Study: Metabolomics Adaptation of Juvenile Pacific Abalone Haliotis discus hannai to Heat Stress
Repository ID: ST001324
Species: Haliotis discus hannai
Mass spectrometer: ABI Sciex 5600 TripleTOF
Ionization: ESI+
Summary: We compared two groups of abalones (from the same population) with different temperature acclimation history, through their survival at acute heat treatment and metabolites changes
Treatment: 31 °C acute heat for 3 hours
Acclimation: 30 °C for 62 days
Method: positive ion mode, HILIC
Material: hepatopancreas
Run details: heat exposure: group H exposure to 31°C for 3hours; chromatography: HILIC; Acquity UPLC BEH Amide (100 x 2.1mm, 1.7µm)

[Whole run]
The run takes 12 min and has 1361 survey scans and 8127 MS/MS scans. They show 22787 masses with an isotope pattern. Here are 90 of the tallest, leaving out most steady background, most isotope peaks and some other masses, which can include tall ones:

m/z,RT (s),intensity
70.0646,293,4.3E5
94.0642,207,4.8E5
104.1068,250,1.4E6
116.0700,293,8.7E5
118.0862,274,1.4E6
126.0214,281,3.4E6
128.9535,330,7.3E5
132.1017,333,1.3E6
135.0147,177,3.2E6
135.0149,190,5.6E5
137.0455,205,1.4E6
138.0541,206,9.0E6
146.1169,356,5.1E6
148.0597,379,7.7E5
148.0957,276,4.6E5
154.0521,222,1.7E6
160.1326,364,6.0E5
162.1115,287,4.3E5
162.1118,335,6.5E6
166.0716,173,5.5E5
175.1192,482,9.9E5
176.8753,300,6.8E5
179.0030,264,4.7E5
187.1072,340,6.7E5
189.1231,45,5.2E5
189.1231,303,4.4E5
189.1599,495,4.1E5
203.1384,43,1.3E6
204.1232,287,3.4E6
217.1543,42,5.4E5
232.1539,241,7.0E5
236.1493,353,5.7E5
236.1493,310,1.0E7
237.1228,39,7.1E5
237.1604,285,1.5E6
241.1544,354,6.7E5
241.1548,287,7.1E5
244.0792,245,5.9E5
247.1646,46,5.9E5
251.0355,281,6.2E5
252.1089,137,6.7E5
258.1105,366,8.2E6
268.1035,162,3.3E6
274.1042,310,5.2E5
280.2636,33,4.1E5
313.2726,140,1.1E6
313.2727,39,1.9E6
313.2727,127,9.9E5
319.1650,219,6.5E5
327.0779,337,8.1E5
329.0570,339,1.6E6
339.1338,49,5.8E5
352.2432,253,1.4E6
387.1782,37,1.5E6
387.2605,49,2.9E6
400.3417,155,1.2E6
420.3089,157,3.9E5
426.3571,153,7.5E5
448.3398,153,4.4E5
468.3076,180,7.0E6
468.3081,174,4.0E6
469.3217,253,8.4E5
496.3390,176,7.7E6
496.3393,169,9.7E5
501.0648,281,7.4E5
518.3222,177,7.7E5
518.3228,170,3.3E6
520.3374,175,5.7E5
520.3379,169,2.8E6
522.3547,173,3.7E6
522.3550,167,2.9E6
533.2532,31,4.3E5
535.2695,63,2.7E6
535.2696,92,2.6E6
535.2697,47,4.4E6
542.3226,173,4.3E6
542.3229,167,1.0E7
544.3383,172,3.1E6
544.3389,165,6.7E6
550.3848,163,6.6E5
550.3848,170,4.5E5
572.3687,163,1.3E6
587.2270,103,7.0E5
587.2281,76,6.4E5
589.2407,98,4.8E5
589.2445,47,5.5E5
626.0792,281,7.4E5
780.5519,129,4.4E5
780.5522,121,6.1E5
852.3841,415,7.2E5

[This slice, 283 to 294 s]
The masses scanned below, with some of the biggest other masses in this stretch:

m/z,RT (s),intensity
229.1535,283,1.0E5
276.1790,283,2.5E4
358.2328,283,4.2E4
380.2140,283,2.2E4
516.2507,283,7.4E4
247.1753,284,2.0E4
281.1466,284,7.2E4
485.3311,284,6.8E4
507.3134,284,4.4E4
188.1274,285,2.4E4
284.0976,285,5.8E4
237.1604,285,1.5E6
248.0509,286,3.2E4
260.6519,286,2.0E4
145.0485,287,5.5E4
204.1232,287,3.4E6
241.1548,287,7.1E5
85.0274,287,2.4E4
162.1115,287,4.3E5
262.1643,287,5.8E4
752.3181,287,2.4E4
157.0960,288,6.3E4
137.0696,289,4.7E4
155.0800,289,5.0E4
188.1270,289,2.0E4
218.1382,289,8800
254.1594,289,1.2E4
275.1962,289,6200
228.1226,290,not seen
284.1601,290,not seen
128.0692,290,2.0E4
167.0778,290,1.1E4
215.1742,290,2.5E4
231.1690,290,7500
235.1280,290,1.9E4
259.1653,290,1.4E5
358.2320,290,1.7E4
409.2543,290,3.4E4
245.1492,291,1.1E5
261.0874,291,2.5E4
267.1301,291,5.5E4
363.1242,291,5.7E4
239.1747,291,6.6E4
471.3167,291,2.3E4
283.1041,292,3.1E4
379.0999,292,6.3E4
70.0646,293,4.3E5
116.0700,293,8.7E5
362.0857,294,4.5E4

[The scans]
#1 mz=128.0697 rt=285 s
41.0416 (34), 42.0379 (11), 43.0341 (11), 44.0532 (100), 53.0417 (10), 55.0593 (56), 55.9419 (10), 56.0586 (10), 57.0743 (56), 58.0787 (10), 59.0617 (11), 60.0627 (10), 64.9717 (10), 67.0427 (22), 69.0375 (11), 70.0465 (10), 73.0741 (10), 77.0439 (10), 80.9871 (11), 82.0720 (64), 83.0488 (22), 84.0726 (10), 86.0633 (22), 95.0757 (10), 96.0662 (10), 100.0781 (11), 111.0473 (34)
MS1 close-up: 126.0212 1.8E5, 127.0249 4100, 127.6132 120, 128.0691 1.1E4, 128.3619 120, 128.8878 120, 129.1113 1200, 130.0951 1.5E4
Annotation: Best ion formula, uncertain: C6H10NO2+. This scan alone may not settle the call. Some main peaks are unassigned, so the spectrum may be mixed.

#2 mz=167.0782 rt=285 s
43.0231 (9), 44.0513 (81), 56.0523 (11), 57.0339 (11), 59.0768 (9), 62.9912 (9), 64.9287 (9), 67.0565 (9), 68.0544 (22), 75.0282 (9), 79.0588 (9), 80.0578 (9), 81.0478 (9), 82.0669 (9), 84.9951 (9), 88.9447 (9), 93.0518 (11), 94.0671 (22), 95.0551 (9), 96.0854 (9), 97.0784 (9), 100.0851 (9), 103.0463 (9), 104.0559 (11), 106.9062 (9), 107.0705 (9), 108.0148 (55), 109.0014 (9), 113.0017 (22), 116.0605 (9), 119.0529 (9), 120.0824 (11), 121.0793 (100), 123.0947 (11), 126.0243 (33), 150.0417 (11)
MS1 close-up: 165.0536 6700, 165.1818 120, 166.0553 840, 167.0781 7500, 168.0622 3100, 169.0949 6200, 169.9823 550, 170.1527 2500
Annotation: The ion is C6H12N2NaO2+. Another ion of the same compound would help confirm this. Some main peaks are unassigned, so the spectrum may be mixed.

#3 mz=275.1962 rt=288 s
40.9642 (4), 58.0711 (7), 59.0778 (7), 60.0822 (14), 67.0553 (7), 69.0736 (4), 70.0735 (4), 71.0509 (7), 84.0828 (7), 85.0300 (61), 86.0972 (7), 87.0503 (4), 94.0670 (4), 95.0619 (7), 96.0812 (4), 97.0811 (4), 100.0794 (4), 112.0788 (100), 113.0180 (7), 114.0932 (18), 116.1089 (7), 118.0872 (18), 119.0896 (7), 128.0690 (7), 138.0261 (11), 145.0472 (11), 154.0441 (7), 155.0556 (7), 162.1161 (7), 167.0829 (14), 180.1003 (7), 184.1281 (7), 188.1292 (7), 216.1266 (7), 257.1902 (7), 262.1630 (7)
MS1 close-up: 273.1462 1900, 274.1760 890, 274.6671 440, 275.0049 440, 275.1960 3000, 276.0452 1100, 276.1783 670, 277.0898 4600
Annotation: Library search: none. No formula scored well. By mass alone: 118.0872 C5H12NO2+, 86.0972 C5H12N+, 85.0300 C4H5O2+, 84.0828 C5H10N+, 71.0509 C4H7O+, 67.0553 C5H7+, 60.0822 C3H10N+. Possible markers: 85.0300 (the acylcarnitine marker).

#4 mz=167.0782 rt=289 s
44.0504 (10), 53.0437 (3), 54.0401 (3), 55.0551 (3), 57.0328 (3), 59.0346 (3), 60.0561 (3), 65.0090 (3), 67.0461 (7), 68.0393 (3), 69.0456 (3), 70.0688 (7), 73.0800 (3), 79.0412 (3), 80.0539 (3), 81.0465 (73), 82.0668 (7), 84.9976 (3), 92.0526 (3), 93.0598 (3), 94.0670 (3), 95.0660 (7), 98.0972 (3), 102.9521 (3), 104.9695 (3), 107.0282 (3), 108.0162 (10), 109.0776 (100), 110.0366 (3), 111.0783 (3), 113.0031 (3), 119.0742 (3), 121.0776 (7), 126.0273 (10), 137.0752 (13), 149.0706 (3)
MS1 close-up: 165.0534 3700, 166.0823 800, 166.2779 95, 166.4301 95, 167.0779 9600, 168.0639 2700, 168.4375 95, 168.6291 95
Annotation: Tentatively Adipamide, NC(=O)CCCCC(N)=O (C6H12N2O2, [M+Na]+). Another ion of the same compound would help confirm this. (p = 0.70).
Peaks: m/z 44.0504 C2H6N+; m/z 81.0465 C4H5N2+; m/z 82.0668 C5H8N+; m/z 109.0776 C6H9N2+

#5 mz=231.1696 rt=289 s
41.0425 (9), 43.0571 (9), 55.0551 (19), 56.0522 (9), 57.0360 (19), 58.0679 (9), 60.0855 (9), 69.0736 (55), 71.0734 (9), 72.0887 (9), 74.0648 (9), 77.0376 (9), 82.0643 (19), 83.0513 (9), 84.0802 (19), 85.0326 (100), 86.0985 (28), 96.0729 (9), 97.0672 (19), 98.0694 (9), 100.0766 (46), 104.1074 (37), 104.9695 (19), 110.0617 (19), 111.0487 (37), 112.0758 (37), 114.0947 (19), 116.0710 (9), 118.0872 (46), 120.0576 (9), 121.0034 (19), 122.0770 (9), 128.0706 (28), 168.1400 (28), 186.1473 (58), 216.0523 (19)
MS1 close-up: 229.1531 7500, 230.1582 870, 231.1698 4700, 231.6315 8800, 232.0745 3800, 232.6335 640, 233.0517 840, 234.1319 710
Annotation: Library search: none. No formula scored well. By mass alone: 118.0872 C5H12NO2+, 116.0710 C5H10NO2+, 104.1074 C5H14NO+, 84.0802 C5H10N+, 55.0551 C4H7+. Possible markers: 104.1074 (choline), 84.0802 (lysine or pipecolate immonium). The spectrum may be mixed.

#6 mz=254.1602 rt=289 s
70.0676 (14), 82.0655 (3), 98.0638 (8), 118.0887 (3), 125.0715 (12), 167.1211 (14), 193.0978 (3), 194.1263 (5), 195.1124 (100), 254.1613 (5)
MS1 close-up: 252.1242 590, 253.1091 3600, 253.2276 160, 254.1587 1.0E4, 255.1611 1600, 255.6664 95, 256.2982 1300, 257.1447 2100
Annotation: Tentatively Verpacamide A, NC(N)=NCCCC1NC(=O)C2CCCN2C1=O or a related isomer (C11H19N5O2, [M+H]+). (p = 0.59). Class: Carboxylic acids and derivatives.
Peaks: m/z 125.0715 C6H9N2O+; m/z 254.1613 C11H20N5O2+ (precursor)

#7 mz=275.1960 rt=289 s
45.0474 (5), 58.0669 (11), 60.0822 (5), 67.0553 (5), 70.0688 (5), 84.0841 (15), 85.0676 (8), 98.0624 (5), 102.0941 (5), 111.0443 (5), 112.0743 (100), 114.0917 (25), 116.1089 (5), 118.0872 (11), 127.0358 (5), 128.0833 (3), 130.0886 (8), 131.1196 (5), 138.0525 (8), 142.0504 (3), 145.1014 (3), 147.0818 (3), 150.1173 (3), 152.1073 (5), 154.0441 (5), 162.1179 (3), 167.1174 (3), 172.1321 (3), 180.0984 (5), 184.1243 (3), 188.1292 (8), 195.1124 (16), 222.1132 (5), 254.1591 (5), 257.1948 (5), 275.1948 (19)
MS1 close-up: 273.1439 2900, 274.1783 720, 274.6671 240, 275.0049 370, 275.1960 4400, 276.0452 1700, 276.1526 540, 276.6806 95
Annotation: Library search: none. No formula scored well. By mass alone: 118.0872 C5H12NO2+, 67.0553 C5H7+, 60.0822 C3H10N+, 58.0669 C3H8N+.

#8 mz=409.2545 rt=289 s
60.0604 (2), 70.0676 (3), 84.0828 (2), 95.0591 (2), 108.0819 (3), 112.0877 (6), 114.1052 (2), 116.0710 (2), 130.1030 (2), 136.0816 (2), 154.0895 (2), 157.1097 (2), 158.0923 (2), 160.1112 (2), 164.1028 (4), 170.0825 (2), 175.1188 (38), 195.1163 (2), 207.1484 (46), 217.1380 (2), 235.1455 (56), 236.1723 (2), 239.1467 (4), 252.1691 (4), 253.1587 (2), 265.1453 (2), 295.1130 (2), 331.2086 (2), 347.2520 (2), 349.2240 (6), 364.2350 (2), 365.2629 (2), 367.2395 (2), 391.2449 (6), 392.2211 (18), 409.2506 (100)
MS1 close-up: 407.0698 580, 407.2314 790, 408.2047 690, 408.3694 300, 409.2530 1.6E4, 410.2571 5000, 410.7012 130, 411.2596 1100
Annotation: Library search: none. No formula scored well. By mass alone: 108.0819 C7H10N+.

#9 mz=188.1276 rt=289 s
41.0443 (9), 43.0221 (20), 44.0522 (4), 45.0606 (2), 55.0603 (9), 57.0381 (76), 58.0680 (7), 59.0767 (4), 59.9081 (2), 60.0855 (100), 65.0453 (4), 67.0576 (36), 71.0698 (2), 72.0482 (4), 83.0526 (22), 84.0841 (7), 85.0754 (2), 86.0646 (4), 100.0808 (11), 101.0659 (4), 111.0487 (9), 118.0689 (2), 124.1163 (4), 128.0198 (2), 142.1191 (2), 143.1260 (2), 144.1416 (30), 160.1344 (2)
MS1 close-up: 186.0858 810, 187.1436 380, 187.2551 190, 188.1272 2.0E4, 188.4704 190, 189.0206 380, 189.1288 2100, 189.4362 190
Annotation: Best ion formula, uncertain: C9H18NO3+. The call may need more than this one scan. Some main peaks are unassigned, so the spectrum may be mixed.

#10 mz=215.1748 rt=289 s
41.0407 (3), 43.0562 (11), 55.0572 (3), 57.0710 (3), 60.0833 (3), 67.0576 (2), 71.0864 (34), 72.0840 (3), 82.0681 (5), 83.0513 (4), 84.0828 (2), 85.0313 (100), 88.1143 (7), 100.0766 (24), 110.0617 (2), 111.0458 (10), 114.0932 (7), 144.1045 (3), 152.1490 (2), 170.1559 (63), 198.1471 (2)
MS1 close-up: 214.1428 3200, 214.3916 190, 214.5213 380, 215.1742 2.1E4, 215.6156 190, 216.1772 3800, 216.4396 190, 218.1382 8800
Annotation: The ion is C11H23N2O2+. (p = 0.99).
Peaks: m/z 71.0864 C5H11+; m/z 83.0513 C5H7O+; m/z 88.1143 C5H14N+; m/z 100.0766 C5H10NO+; m/z 111.0458 C6H7O2+; m/z 114.0932 C6H12NO+; m/z 170.1559 C10H20NO+

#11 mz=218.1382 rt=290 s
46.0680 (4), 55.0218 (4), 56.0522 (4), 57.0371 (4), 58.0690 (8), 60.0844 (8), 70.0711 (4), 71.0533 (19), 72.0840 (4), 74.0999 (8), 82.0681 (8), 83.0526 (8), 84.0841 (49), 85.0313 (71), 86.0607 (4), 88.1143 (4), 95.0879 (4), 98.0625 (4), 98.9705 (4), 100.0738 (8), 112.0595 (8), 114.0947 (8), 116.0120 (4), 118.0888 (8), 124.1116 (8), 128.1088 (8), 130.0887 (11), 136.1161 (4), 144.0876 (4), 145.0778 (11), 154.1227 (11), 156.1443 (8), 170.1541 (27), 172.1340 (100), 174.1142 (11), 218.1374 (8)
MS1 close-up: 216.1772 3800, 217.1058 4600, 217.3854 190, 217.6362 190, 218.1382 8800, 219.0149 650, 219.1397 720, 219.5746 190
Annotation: Best ion formula, uncertain: C10H20NO4+.

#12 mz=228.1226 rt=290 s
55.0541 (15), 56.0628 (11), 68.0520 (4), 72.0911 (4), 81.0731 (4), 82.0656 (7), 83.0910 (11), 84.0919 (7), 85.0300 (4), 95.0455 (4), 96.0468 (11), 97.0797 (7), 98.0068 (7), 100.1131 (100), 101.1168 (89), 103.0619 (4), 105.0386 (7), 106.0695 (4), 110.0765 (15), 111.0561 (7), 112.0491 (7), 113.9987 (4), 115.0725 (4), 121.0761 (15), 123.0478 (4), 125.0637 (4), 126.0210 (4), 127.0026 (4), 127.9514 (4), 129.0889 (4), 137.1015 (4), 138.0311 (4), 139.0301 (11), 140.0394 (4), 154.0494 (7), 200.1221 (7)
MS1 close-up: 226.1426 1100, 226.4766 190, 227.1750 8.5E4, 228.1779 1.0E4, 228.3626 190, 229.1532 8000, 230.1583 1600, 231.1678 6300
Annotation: The ion is C11H18NO4+. Another ion of the same compound would help confirm this. Some main peaks are unassigned, so the spectrum may be mixed.

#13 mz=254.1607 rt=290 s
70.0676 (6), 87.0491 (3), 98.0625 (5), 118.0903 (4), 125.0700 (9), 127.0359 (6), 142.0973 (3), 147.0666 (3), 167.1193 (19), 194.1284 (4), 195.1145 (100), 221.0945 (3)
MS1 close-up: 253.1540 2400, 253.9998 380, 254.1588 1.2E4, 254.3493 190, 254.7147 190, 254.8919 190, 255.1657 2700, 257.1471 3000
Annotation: Tentatively Verpacamide A, NC(N)=NCCCC1NC(=O)C2CCCN2C1=O or a related isomer (C11H19N5O2, [M+H]+). (p = 0.57). Class: Carboxylic acids and derivatives.
Peaks: m/z 167.1193 C9H15N2O+; m/z 195.1145 C10H15N2O2+

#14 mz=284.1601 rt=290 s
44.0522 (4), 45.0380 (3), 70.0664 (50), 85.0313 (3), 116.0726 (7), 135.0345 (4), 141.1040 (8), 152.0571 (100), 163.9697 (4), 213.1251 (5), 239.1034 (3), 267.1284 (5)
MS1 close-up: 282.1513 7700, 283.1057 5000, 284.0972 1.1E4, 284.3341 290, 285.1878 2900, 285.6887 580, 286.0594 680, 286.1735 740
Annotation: The ion is C13H22N3O4+.

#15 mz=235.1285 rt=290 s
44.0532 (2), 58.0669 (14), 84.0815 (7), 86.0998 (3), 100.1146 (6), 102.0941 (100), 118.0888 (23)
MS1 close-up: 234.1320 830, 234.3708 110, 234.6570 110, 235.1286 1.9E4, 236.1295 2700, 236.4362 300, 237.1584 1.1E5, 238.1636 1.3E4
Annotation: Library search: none. No formula scored well. By mass alone: 84.0815 C5H10N+, 58.0669 C3H8N+.

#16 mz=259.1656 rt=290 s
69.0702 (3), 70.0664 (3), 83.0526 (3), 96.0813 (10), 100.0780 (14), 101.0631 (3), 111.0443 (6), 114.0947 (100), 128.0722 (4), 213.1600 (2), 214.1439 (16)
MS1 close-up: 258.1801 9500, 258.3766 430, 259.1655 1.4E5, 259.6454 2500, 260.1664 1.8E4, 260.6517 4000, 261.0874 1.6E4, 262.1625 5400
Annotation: C12H23N2O4+; most likely C12H22N2O4 as [M+H]+. No structure assigned. Some main peaks are unassigned, so the spectrum may be mixed.

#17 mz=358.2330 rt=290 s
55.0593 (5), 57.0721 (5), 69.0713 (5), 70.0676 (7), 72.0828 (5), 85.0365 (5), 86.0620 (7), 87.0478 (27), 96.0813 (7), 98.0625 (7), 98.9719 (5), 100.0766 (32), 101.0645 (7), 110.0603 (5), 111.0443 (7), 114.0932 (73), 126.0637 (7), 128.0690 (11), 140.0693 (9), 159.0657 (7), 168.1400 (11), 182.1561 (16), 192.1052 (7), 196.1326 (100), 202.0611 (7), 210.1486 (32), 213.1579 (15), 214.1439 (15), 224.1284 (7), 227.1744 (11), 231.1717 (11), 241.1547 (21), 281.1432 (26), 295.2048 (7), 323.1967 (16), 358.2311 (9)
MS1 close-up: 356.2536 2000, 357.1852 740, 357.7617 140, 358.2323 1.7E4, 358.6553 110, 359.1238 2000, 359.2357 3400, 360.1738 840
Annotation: C17H32N3O5+; most likely C17H31N3O5 as [M+H]+. No structure assigned. This scan alone may not settle the call. (p = 0.88).
Peaks: m/z 69.0713 C5H9+; m/z 72.0828 C4H10N+; m/z 86.0620 C4H8NO+; m/z 96.0813 C6H10N+; m/z 100.0766 C5H10NO+; m/z 110.0603 C6H8NO+; m/z 111.0443 C6H7O2+; m/z 114.0932 C6H12NO+; m/z 159.0657 C7H11O4+; m/z 168.1400 C10H18NO+; m/z 182.1561 C11H20NO+; m/z 192.1052 C11H14NO2+; m/z 196.1326 C6H18N3O4+; m/z 214.1439 C11H20NO3+; m/z 224.1284 C12H18NO3+; m/z 231.1717 C11H23N2O3+; m/z 241.1547 C12H21N2O3+; m/z 295.2048 C16H27N2O3+; m/z 323.1967 C17H27N2O4+

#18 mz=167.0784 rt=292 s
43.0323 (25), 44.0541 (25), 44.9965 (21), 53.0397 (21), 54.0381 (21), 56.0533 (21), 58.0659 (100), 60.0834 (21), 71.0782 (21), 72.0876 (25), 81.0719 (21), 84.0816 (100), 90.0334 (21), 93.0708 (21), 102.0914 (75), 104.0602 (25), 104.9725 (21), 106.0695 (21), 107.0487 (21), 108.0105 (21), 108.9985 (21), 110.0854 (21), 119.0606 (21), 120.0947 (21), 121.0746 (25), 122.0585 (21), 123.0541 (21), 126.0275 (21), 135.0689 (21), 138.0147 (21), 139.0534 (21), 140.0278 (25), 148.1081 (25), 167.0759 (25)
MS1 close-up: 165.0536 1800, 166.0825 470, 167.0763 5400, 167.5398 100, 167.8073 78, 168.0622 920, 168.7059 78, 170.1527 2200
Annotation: [M+Na]+ of C6H12N2O2, probably Adipamide, NC(=O)CCCCC(N)=O. (p = 0.70). Class: Fatty Acyls. Another ion of the same compound would help confirm this.
Peaks: m/z 44.9965 CHO2+; m/z 53.0397 C4H5+; m/z 58.0659 C3H8N+; m/z 81.0719 C6H9+; m/z 84.0816 C5H10N+; m/z 102.0914 C5H12NO+; m/z 107.0487 C5H8NaO+; m/z 121.0746 C5H10N2Na+; m/z 122.0585 C5H9NNaO+; m/z 123.0541 C4H8N2NaO+

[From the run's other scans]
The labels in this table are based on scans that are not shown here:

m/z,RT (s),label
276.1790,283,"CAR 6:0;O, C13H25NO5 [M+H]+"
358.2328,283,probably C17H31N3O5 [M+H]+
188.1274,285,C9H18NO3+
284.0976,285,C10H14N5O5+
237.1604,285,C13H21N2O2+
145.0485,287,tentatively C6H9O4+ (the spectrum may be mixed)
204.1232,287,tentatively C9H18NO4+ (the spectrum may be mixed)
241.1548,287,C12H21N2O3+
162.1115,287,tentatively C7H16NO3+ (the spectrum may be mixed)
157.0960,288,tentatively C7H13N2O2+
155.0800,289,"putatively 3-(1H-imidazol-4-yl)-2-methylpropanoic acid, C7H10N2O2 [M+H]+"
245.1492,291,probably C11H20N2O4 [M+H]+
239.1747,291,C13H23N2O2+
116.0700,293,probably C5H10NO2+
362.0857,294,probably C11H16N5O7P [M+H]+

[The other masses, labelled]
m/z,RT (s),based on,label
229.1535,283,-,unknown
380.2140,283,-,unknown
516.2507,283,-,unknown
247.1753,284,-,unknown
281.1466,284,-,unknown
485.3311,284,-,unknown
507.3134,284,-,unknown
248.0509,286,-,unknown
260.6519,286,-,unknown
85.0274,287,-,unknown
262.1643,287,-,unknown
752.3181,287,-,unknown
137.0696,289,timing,probably [M+H-H2O]+ of the molecule that gives 155.0800 (putatively 3-(1H-imidazol-4-yl)-2-methylpropanoic acid)
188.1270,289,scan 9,tentatively C9H18NO3+ (the spectrum may be mixed)
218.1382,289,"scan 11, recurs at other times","tentatively C10H20NO4+ (perhaps background, or a peak's tail)"
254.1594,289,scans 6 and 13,"tentatively Verpacamide A or an isomer, C11H19N5O2 [M+H]+"
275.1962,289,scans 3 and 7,unknown
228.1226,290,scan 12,"probably C11H18NO4+ (the spectrum may be mixed) (not in the survey scan, so doubtful)"
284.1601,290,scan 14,"probably C13H22N3O4+ (not in the survey scan, so doubtful)"
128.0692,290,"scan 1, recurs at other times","tentatively C6H10NO2+ (the spectrum may be mixed) (perhaps background, or a peak's tail)"
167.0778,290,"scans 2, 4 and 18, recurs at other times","likely Adipamide, C6H12N2O2 [M+Na]+ (perhaps background, or a peak's tail)"
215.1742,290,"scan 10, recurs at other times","C11H23N2O2+ (perhaps background, or a peak's tail)"
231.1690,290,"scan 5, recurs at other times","unknown (perhaps background, or a peak's tail)"
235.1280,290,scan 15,unknown
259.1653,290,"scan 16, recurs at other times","probably C12H22N2O4 [M+H]+ (the spectrum may be mixed) (perhaps background, or a peak's tail)"
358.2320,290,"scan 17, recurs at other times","probably C17H31N3O5 [M+H]+ (perhaps background, or a peak's tail)"
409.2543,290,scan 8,unknown
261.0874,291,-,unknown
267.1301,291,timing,probably [M+Na]+ of the molecule that gives 245.1492 (C11H20N2O4)
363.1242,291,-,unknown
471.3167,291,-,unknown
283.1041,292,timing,probably [M+K]+ of the molecule that gives 245.1492 (C11H20N2O4)
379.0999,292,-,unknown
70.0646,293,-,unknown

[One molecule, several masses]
- At 289 s, 2 masses probably come from one molecule, putatively 3-(1H-imidazol-4-yl)-2-methylpropanoic acid (C7H10N2O2): 155.0800 [M+H]+ and 137.0696 [M+H-H2O]+.
- At 291 s, 3 masses probably come from one molecule, C11H20N2O4: 245.1492 [M+H]+, 267.1301 [M+Na]+ and 283.1041 [M+K]+.